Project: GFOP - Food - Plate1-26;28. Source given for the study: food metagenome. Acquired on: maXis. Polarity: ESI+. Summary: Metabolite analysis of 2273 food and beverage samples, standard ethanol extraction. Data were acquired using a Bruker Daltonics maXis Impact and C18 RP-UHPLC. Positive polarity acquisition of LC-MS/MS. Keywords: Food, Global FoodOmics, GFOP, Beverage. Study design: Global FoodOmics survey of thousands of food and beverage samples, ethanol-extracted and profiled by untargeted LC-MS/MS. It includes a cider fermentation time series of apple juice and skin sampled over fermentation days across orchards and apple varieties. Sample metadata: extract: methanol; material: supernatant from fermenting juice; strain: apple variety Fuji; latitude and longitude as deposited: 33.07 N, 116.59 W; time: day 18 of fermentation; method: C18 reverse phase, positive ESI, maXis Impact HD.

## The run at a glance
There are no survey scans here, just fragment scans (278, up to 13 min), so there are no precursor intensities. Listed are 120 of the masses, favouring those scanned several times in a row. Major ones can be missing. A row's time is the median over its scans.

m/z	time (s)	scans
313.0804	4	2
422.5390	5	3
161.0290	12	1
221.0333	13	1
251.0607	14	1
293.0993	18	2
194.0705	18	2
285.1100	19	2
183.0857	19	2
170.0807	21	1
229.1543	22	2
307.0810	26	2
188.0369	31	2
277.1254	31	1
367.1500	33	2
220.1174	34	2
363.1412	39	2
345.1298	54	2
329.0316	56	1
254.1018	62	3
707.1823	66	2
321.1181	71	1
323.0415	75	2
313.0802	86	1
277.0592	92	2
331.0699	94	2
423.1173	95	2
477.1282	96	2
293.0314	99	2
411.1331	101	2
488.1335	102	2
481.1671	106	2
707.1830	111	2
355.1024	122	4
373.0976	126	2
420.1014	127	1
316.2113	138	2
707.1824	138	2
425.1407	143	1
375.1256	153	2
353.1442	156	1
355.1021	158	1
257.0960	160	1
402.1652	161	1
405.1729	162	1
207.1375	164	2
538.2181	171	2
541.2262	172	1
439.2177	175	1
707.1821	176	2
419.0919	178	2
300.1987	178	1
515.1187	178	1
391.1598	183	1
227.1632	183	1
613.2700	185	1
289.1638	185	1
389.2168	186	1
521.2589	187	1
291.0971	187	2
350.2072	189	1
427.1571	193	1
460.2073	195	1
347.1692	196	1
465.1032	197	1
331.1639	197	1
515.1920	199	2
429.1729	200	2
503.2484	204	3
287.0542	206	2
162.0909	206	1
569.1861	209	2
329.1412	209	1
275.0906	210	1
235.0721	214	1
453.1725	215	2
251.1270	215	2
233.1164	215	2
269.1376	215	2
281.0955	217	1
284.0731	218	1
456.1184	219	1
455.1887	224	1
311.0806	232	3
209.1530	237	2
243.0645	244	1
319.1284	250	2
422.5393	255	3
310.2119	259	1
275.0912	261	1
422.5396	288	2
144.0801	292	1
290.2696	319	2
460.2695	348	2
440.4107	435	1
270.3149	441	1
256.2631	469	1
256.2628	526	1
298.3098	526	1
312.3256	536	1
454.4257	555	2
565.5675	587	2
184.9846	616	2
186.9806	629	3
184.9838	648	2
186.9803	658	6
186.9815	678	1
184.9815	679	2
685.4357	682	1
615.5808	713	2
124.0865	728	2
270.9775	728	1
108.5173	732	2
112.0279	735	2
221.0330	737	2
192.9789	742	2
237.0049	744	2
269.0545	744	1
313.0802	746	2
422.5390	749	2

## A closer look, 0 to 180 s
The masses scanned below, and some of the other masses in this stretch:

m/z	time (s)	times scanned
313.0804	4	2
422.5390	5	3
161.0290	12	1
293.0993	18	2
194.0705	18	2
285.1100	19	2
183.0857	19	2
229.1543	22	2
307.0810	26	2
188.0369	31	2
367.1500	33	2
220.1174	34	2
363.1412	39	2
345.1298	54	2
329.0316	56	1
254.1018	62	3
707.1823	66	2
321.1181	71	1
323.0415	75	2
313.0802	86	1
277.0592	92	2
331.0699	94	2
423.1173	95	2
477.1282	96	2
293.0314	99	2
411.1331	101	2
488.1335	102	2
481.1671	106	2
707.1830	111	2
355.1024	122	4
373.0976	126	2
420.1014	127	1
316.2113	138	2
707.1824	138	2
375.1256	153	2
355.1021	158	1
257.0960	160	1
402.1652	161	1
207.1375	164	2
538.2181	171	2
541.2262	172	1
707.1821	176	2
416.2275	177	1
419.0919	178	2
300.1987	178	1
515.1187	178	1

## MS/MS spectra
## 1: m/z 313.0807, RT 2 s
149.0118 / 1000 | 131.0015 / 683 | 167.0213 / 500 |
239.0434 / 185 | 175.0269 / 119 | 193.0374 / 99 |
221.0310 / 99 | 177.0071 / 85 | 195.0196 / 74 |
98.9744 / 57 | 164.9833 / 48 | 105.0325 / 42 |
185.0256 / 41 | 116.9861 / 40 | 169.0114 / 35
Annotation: Reads as metal adduct ion.

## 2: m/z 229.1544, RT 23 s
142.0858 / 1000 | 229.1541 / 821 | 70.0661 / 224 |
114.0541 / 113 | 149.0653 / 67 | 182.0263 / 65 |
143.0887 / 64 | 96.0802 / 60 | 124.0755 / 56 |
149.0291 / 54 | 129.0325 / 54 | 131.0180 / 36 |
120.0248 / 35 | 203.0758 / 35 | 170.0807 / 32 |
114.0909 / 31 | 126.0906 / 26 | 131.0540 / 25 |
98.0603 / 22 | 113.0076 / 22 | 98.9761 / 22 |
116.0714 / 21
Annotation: Tentatively Tmap, CC(C(=O)N1CCCC1C(=O)[O-])[N+](C)(C)C (C11H21N2O3, [M]+).
Assigned peaks: m/z 96.0802 C6H10N+; m/z 114.0541 C5H8NO2+; m/z 124.0755 C7H10NO+; m/z 142.0858 C7H12NO2+ (loss of C4H9NO); m/z 229.1541 C11H21N2O3+ (precursor)
Chance of each structure for C11H20N2O3 [M]+: Tmap, CC(C(=O)N1CCCC1C(=O)[O-])[N+](C)(C)C: 0.65; none of these: 0.35

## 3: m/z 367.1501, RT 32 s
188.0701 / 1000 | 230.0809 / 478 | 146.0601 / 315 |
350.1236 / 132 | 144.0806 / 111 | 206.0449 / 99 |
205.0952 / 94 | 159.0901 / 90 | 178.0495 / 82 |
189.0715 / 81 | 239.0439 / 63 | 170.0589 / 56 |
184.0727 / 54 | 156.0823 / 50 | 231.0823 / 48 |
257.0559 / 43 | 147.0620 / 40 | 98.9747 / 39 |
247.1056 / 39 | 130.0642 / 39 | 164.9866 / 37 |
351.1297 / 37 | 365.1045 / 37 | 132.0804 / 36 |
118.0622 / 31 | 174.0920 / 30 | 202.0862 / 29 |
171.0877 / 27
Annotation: C17H23N2O7+; most likely C17H22N2O7 as [M+H]+. No structure assigned.
Assigned peaks: m/z 144.0806 C10H10N+; m/z 146.0601 C9H8NO+; m/z 170.0589 C11H8NO+; m/z 178.0495 C9H8NO3+; m/z 188.0701 C11H10NO2+; m/z 205.0952 C11H13N2O2+; m/z 206.0449 C10H8NO4+; m/z 230.0809 C13H12NO3+; m/z 350.1236 C17H20NO7+ (loss of NH3)
Chance of each structure for C17H22N2O7 [M+H]+: Tryptophan 2-C-mannoside, NC(Cc1c(C2OC(CO)C(O)C(O)C2O)[nH]c2ccccc12)C(=O)O: 0.29; 1-beta-D-Glucopyranosyl-L-tryptophan, NC(Cc1cn(C2OC(CO)C(O)C(O)C2O)c2ccccc12)C(=O)O: 0.09; NC(Cc1c[nH]c2ccccc12)C(=O)OC1C(O)OC(CO)C(O)C1O: 0.04; none of these: 0.58

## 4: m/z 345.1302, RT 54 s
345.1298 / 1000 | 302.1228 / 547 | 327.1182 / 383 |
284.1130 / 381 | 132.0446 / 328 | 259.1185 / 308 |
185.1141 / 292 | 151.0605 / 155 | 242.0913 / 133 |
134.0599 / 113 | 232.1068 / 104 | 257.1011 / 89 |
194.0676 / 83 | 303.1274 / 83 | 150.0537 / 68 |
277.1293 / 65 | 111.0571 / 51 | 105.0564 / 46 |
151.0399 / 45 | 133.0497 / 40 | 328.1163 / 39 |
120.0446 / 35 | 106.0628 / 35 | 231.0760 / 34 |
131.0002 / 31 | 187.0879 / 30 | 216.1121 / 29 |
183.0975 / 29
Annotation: Precursor loses H2O to 327.1182, HNCO to 302.1228.

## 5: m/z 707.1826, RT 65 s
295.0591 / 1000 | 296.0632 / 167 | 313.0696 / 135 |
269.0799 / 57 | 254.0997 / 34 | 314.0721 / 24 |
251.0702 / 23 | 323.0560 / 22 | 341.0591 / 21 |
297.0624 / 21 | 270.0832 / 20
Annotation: Tentatively O=C(OC1CC(O)(C(=O)O)CC(O)C1O)C1=Cc2cc(O)c(O)cc2C(c2ccc(O)c(O)c2)C1C(=O)OC1CC(O)(C(=O)O)CC(O)C1O (C32H34O18, [M+H]+). Likely class: Aryltetralin lignans.
Assigned peaks: m/z 269.0799 C16H13O4+; m/z 295.0591 C17H11O5+; m/z 313.0696 C17H13O6+
Chance of each structure for C32H34O18 [M+H]+: O=C(OC1CC(O)(C(=O)O)CC(O)C1O)C1=Cc2cc(O)c(O)cc2C(c2ccc(O)c(O)c2)C1C(=O)OC1CC(O)(C(=O)O)CC(O)C1O: 0.51; O=C(C=Cc1cc(O)c2c(c1)C(c1ccc(O)c(O)c1)C(C(=O)OC1CC(O)(C(=O)O)CC(O)C1O)O2)OC1CC(O)(C(=O)O)CC(O)C1O: 0.04; O=C(C=Cc1ccc(O)c2c1C(C(=O)OC1CC(O)(C(=O)O)CC(O)C1O)C(c1ccc(O)c(O)c1)O2)OC1CC(O)(C(=O)O)CC(O)C1O: 0.04; O=C(C=Cc1cc(O)c2c(c1)C(C(=O)OC1CC(O)(C(=O)O)CC(O)C1O)C(c1ccc(O)c(O)c1)O2)OC1CC(O)(C(=O)O)CC(O)C1O: 0.03; none of these: 0.38

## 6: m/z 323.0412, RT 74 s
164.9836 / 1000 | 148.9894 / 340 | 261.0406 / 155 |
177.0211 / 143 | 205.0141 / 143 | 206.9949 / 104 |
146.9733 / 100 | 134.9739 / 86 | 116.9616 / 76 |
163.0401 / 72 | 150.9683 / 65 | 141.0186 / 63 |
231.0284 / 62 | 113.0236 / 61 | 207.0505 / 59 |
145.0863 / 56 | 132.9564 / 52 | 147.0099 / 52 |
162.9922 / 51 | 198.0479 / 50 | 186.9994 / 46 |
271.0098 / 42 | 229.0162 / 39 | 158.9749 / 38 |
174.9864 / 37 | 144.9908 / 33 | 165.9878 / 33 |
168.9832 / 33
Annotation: Small ions: 141.0186 C6H5O4+, 113.0236 C5H5O3+.

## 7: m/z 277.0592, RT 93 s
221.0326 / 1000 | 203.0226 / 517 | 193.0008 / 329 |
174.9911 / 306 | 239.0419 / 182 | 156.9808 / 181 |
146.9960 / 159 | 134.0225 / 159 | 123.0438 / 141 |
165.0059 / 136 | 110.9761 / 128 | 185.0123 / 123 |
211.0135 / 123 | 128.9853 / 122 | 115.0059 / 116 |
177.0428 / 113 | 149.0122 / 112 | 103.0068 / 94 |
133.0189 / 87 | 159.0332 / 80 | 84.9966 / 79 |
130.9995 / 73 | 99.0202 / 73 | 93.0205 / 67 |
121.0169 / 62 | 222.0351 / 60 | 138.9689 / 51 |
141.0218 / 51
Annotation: Reads as metal adduct ion.

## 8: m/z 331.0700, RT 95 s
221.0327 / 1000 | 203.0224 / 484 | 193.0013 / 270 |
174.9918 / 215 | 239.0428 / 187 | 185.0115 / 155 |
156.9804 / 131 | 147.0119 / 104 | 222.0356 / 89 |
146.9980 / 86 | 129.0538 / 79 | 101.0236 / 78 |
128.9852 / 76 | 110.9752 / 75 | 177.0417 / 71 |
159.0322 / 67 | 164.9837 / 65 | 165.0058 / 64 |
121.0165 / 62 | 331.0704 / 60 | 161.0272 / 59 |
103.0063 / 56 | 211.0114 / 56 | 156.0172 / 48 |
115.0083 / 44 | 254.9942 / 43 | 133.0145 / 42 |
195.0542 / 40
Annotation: Reads as metal adduct ion.

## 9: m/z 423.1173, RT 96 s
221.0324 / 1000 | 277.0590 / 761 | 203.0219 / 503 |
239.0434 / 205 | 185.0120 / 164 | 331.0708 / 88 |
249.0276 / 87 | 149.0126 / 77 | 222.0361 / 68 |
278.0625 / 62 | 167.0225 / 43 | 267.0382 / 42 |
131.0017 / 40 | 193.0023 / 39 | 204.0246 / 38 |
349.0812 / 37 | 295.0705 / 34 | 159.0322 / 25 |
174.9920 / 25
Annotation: Precursor loses C6H10O4 to 277.0590. Formula candidates: C18H25NaO8P+, score 0.11.

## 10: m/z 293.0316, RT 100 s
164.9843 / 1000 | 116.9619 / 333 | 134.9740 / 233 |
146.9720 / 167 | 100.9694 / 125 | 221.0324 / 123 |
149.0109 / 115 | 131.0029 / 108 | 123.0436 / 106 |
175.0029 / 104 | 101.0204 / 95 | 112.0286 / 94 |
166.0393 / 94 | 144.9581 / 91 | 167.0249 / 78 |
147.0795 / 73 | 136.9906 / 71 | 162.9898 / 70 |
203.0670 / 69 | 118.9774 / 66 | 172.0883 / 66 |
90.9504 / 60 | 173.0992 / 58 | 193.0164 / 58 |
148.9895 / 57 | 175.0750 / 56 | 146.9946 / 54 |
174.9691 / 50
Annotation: Reads as metal adduct ion.

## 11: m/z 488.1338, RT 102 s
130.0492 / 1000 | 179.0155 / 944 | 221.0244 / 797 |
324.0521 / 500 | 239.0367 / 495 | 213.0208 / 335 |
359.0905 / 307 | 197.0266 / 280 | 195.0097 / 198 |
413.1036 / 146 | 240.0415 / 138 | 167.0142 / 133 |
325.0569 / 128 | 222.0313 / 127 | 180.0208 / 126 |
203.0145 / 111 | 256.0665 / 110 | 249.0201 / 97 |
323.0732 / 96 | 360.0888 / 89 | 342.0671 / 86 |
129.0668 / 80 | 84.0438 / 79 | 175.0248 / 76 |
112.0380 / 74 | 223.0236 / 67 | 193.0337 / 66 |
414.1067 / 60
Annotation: Precursor loses C5H7NO3 to 359.0905. Small ions: 130.0492 C5H8NO3+, 84.0438 C4H6NO+.

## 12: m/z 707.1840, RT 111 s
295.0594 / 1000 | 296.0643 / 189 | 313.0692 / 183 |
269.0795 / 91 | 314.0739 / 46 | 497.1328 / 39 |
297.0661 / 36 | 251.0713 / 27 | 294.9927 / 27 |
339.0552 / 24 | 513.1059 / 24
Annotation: Tentatively O=C(OC1CC(O)(C(=O)O)CC(O)C1O)C1=Cc2cc(O)c(O)cc2C(c2ccc(O)c(O)c2)C1C(=O)OC1CC(O)(C(=O)O)CC(O)C1O (C32H34O18, [M+H]+). Likely class: Aryltetralin lignans.
Assigned peaks: m/z 269.0795 C16H13O4+; m/z 295.0594 C17H11O5+; m/z 313.0692 C17H13O6+
Chance of each structure for C32H34O18 [M+H]+: O=C(OC1CC(O)(C(=O)O)CC(O)C1O)C1=Cc2cc(O)c(O)cc2C(c2ccc(O)c(O)c2)C1C(=O)OC1CC(O)(C(=O)O)CC(O)C1O: 0.51; O=C(C=Cc1cc(O)c2c(c1)C(c1ccc(O)c(O)c1)C(C(=O)OC1CC(O)(C(=O)O)CC(O)C1O)O2)OC1CC(O)(C(=O)O)CC(O)C1O: 0.04; O=C(C=Cc1ccc(O)c2c1C(C(=O)OC1CC(O)(C(=O)O)CC(O)C1O)C(c1ccc(O)c(O)c1)O2)OC1CC(O)(C(=O)O)CC(O)C1O: 0.04; O=C(C=Cc1cc(O)c2c(c1)C(C(=O)OC1CC(O)(C(=O)O)CC(O)C1O)C(c1ccc(O)c(O)c1)O2)OC1CC(O)(C(=O)O)CC(O)C1O: 0.03; none of these: 0.38

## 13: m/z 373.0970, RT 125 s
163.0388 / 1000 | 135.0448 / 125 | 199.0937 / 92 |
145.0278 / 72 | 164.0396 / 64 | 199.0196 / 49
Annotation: Formula candidates: C17H17N4O4S+, score 0.12.

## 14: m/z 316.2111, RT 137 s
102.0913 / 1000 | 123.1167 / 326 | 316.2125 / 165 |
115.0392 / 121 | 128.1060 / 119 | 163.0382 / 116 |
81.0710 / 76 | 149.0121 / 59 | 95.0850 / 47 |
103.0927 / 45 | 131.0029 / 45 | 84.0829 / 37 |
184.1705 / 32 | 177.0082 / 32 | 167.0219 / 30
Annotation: C16H30NO5+; most likely C16H29NO5 as [M+H]+. No structure assigned. Likely class: Fatty Acyls.
Assigned peaks: m/z 95.0850 C7H11+; m/z 102.0913 C5H12NO+; m/z 115.0392 C5H7O3+; m/z 123.1167 C9H15+; m/z 128.1060 C7H14NO+; m/z 163.0382 C9H7O3+; m/z 316.2125 C16H30NO5+ (precursor)
Chance of each structure for C16H29NO5 [M+H]+: COC(=O)CCC(=O)OCCN1C(C)(C)CC(O)CC1(C)C: 0.21; COC(=O)CCC(=O)OC1CC(C)(C)N(CCO)C(C)(C)C1 (in silico): 0.06; none of these: 0.73

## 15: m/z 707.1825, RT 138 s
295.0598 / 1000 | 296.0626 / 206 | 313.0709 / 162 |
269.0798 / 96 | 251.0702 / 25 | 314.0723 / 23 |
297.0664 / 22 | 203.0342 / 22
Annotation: Tentatively O=C(OC1CC(O)(C(=O)O)CC(O)C1O)C1=Cc2cc(O)c(O)cc2C(c2ccc(O)c(O)c2)C1C(=O)OC1CC(O)(C(=O)O)CC(O)C1O (C32H34O18, [M+H]+). Likely class: Aryltetralin lignans.
Assigned peaks: m/z 269.0798 C16H13O4+; m/z 295.0598 C17H11O5+; m/z 313.0709 C17H13O6+
Chance of each structure for C32H34O18 [M+H]+: O=C(OC1CC(O)(C(=O)O)CC(O)C1O)C1=Cc2cc(O)c(O)cc2C(c2ccc(O)c(O)c2)C1C(=O)OC1CC(O)(C(=O)O)CC(O)C1O: 0.51; O=C(C=Cc1cc(O)c2c(c1)C(c1ccc(O)c(O)c1)C(C(=O)OC1CC(O)(C(=O)O)CC(O)C1O)O2)OC1CC(O)(C(=O)O)CC(O)C1O: 0.04; O=C(C=Cc1ccc(O)c2c1C(C(=O)OC1CC(O)(C(=O)O)CC(O)C1O)C(c1ccc(O)c(O)c1)O2)OC1CC(O)(C(=O)O)CC(O)C1O: 0.04; O=C(C=Cc1cc(O)c2c(c1)C(C(=O)OC1CC(O)(C(=O)O)CC(O)C1O)C(c1ccc(O)c(O)c1)O2)OC1CC(O)(C(=O)O)CC(O)C1O: 0.03; none of these: 0.38

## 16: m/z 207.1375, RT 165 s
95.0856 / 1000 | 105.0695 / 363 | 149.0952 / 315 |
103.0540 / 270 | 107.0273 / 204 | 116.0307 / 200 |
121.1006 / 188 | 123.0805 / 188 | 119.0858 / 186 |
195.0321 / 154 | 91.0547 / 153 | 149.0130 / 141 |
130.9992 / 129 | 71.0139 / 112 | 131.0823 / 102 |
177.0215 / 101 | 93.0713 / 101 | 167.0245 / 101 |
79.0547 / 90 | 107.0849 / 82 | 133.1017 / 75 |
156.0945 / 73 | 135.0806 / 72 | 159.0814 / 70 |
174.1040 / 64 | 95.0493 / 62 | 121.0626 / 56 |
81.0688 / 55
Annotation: C13H19O2+; most likely C13H18O2 as [M+H]+. No structure assigned.
Assigned peaks: m/z 79.0547 C6H7+; m/z 81.0688 C6H9+; m/z 91.0547 C7H7+; m/z 95.0493 C6H7O+; m/z 95.0856 C7H11+; m/z 103.0540 C8H7+; m/z 105.0695 C8H9+; m/z 107.0849 C8H11+; m/z 119.0858 C9H11+ (loss of C4H8O2); m/z 121.1006 C9H13+ (loss of C4H6O2); m/z 123.0805 C8H11O+ (loss of C5H8O); m/z 133.1017 C10H13+ (loss of C3H6O2); m/z 135.0806 C9H11O+ (loss of C4H8O); m/z 149.0952 C10H13O+ (loss of C3H6O)
Chance of each structure for C13H18O2 [M+H]+: 4-Oxo-b-ionone, CC(=O)C=CC1=C(C)C(=O)CCC1(C)C: 0.06; 3,5,5-trimethyl-4-[(E)-3-oxobut-1-enyl]cyclohex-3-en-1-one, CC(=O)C=CC1=C(C)CC(=O)CC1(C)C: 0.04; none of these: 0.90

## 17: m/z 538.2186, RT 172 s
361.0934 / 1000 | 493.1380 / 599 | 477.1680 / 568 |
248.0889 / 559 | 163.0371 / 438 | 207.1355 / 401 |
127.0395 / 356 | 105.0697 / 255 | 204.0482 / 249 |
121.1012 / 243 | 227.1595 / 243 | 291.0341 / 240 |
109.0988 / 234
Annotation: Small ions: 127.0395 C6H7O3+, 121.1012 C9H13+, 105.0697 C8H9+.

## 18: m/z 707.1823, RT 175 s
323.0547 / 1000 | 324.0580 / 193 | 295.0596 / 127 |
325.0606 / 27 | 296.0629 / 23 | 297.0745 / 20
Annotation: Best ion formula, uncertain: C32H35O18+.
Assigned peaks: m/z 295.0596 C17H11O5+; m/z 323.0547 C18H11O6+

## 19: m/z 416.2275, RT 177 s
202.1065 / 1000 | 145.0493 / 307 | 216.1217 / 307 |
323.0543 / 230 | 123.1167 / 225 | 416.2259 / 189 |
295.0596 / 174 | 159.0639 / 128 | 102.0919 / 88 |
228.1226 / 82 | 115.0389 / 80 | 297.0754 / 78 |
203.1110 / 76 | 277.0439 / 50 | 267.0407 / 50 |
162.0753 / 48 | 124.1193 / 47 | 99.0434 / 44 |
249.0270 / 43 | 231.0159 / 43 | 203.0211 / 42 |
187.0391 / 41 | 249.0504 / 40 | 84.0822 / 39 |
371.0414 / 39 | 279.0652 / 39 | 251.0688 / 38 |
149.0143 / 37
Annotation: C20H34NO8+; most likely C20H33NO8 as [M+H]+. No structure assigned.
Assigned peaks: m/z 99.0434 C5H7O2+; m/z 102.0919 C5H12NO+; m/z 115.0389 C5H7O3+; m/z 123.1167 C9H15+; m/z 145.0493 C6H9O4+; m/z 159.0639 C7H11O4+; m/z 162.0753 C6H12NO4+; m/z 187.0391 C11H7O3+; m/z 202.1065 C9H16NO4+; m/z 216.1217 C10H18NO4+; m/z 228.1226 C11H18NO4+; m/z 416.2259 C20H34NO8+ (precursor)
Chance of each structure for C20H33NO8 [M+H]+: COC(=O)CCC(=O)OC1CC(C)(C)N(CCOC(=O)CCC(=O)O)C(C)(C)C1 (in silico): 0.21; none of these: 0.79

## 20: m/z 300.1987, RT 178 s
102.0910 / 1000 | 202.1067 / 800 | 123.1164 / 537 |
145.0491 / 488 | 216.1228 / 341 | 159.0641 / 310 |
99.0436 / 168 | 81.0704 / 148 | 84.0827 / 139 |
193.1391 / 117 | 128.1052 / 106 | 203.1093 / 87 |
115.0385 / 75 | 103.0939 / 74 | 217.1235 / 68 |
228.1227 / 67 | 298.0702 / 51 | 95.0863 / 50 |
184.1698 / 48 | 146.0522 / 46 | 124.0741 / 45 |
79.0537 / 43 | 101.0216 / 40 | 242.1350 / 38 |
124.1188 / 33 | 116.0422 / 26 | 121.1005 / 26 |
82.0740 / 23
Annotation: Likely magnesium adduct ion: MgC12H31NO4Na+.

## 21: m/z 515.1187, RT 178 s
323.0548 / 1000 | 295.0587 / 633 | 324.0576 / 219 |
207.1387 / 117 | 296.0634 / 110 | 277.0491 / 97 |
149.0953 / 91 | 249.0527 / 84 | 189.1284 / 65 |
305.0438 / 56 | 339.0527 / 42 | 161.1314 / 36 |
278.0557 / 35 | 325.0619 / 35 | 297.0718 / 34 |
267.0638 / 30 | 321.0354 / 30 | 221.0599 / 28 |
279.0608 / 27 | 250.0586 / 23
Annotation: C25H23O12+; most likely C25H22O12 as [M+H]+. No structure assigned.
Assigned peaks: m/z 149.0953 C10H13O+; m/z 249.0527 C16H9O3+; m/z 277.0491 C17H9O4+; m/z 295.0587 C17H11O5+; m/z 323.0548 C18H11O6+; m/z 339.0527 C11H15O12+

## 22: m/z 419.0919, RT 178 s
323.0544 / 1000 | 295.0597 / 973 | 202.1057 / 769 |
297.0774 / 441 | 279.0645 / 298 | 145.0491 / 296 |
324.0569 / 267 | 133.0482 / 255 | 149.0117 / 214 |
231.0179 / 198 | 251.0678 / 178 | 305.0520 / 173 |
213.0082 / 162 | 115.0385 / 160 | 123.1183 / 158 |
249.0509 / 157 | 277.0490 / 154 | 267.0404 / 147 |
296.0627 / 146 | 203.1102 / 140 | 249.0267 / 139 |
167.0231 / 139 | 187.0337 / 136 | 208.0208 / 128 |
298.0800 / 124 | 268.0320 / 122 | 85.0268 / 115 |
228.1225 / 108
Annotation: Reads as metal adduct ion.

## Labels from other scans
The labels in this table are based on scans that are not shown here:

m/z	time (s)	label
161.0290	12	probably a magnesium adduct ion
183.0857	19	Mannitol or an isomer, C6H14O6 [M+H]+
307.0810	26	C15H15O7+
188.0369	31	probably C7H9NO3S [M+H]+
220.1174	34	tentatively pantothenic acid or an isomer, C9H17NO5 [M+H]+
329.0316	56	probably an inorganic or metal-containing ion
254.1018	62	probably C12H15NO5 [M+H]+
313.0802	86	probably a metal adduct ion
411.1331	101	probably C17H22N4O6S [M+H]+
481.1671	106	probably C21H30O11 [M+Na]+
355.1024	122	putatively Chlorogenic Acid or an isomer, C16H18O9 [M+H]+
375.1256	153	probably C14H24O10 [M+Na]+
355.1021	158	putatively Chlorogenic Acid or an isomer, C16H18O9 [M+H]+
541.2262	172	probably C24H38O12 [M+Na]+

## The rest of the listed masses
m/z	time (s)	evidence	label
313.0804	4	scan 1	probably a metal adduct ion
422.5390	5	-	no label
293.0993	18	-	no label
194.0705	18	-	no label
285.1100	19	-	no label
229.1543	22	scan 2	tentatively Tmap, C11H21N2O3 [M]+
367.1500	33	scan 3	probably C17H22N2O7 [M+H]+
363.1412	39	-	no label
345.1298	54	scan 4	no label
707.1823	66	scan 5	tentatively O=C(OC1CC(O)(C(=O)O)CC(O)C1O)C1=Cc2cc(O)c(O)cc2C(c2ccc(O)c(O)c2)C1C(=O)OC1CC(O)(C(=O)O)CC(O)C1O, C32H34O18 [M+H]+
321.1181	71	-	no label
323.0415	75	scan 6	no label
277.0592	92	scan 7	probably a metal adduct ion
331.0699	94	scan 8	probably a metal adduct ion
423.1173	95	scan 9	no label
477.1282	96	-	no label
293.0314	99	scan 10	probably a metal adduct ion
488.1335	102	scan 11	no label
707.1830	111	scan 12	tentatively O=C(OC1CC(O)(C(=O)O)CC(O)C1O)C1=Cc2cc(O)c(O)cc2C(c2ccc(O)c(O)c2)C1C(=O)OC1CC(O)(C(=O)O)CC(O)C1O, C32H34O18 [M+H]+
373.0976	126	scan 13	no label
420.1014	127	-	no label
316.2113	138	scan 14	probably C16H29NO5 [M+H]+
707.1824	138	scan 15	tentatively O=C(OC1CC(O)(C(=O)O)CC(O)C1O)C1=Cc2cc(O)c(O)cc2C(c2ccc(O)c(O)c2)C1C(=O)OC1CC(O)(C(=O)O)CC(O)C1O, C32H34O18 [M+H]+
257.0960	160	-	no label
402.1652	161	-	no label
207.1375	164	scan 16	probably C13H18O2 [M+H]+
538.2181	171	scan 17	no label
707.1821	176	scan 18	tentatively C32H35O18+
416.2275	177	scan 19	probably C20H33NO8 [M+H]+
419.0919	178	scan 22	probably a metal adduct ion
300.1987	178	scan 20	probably a magnesium adduct ion
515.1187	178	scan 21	probably C25H22O12 [M+H]+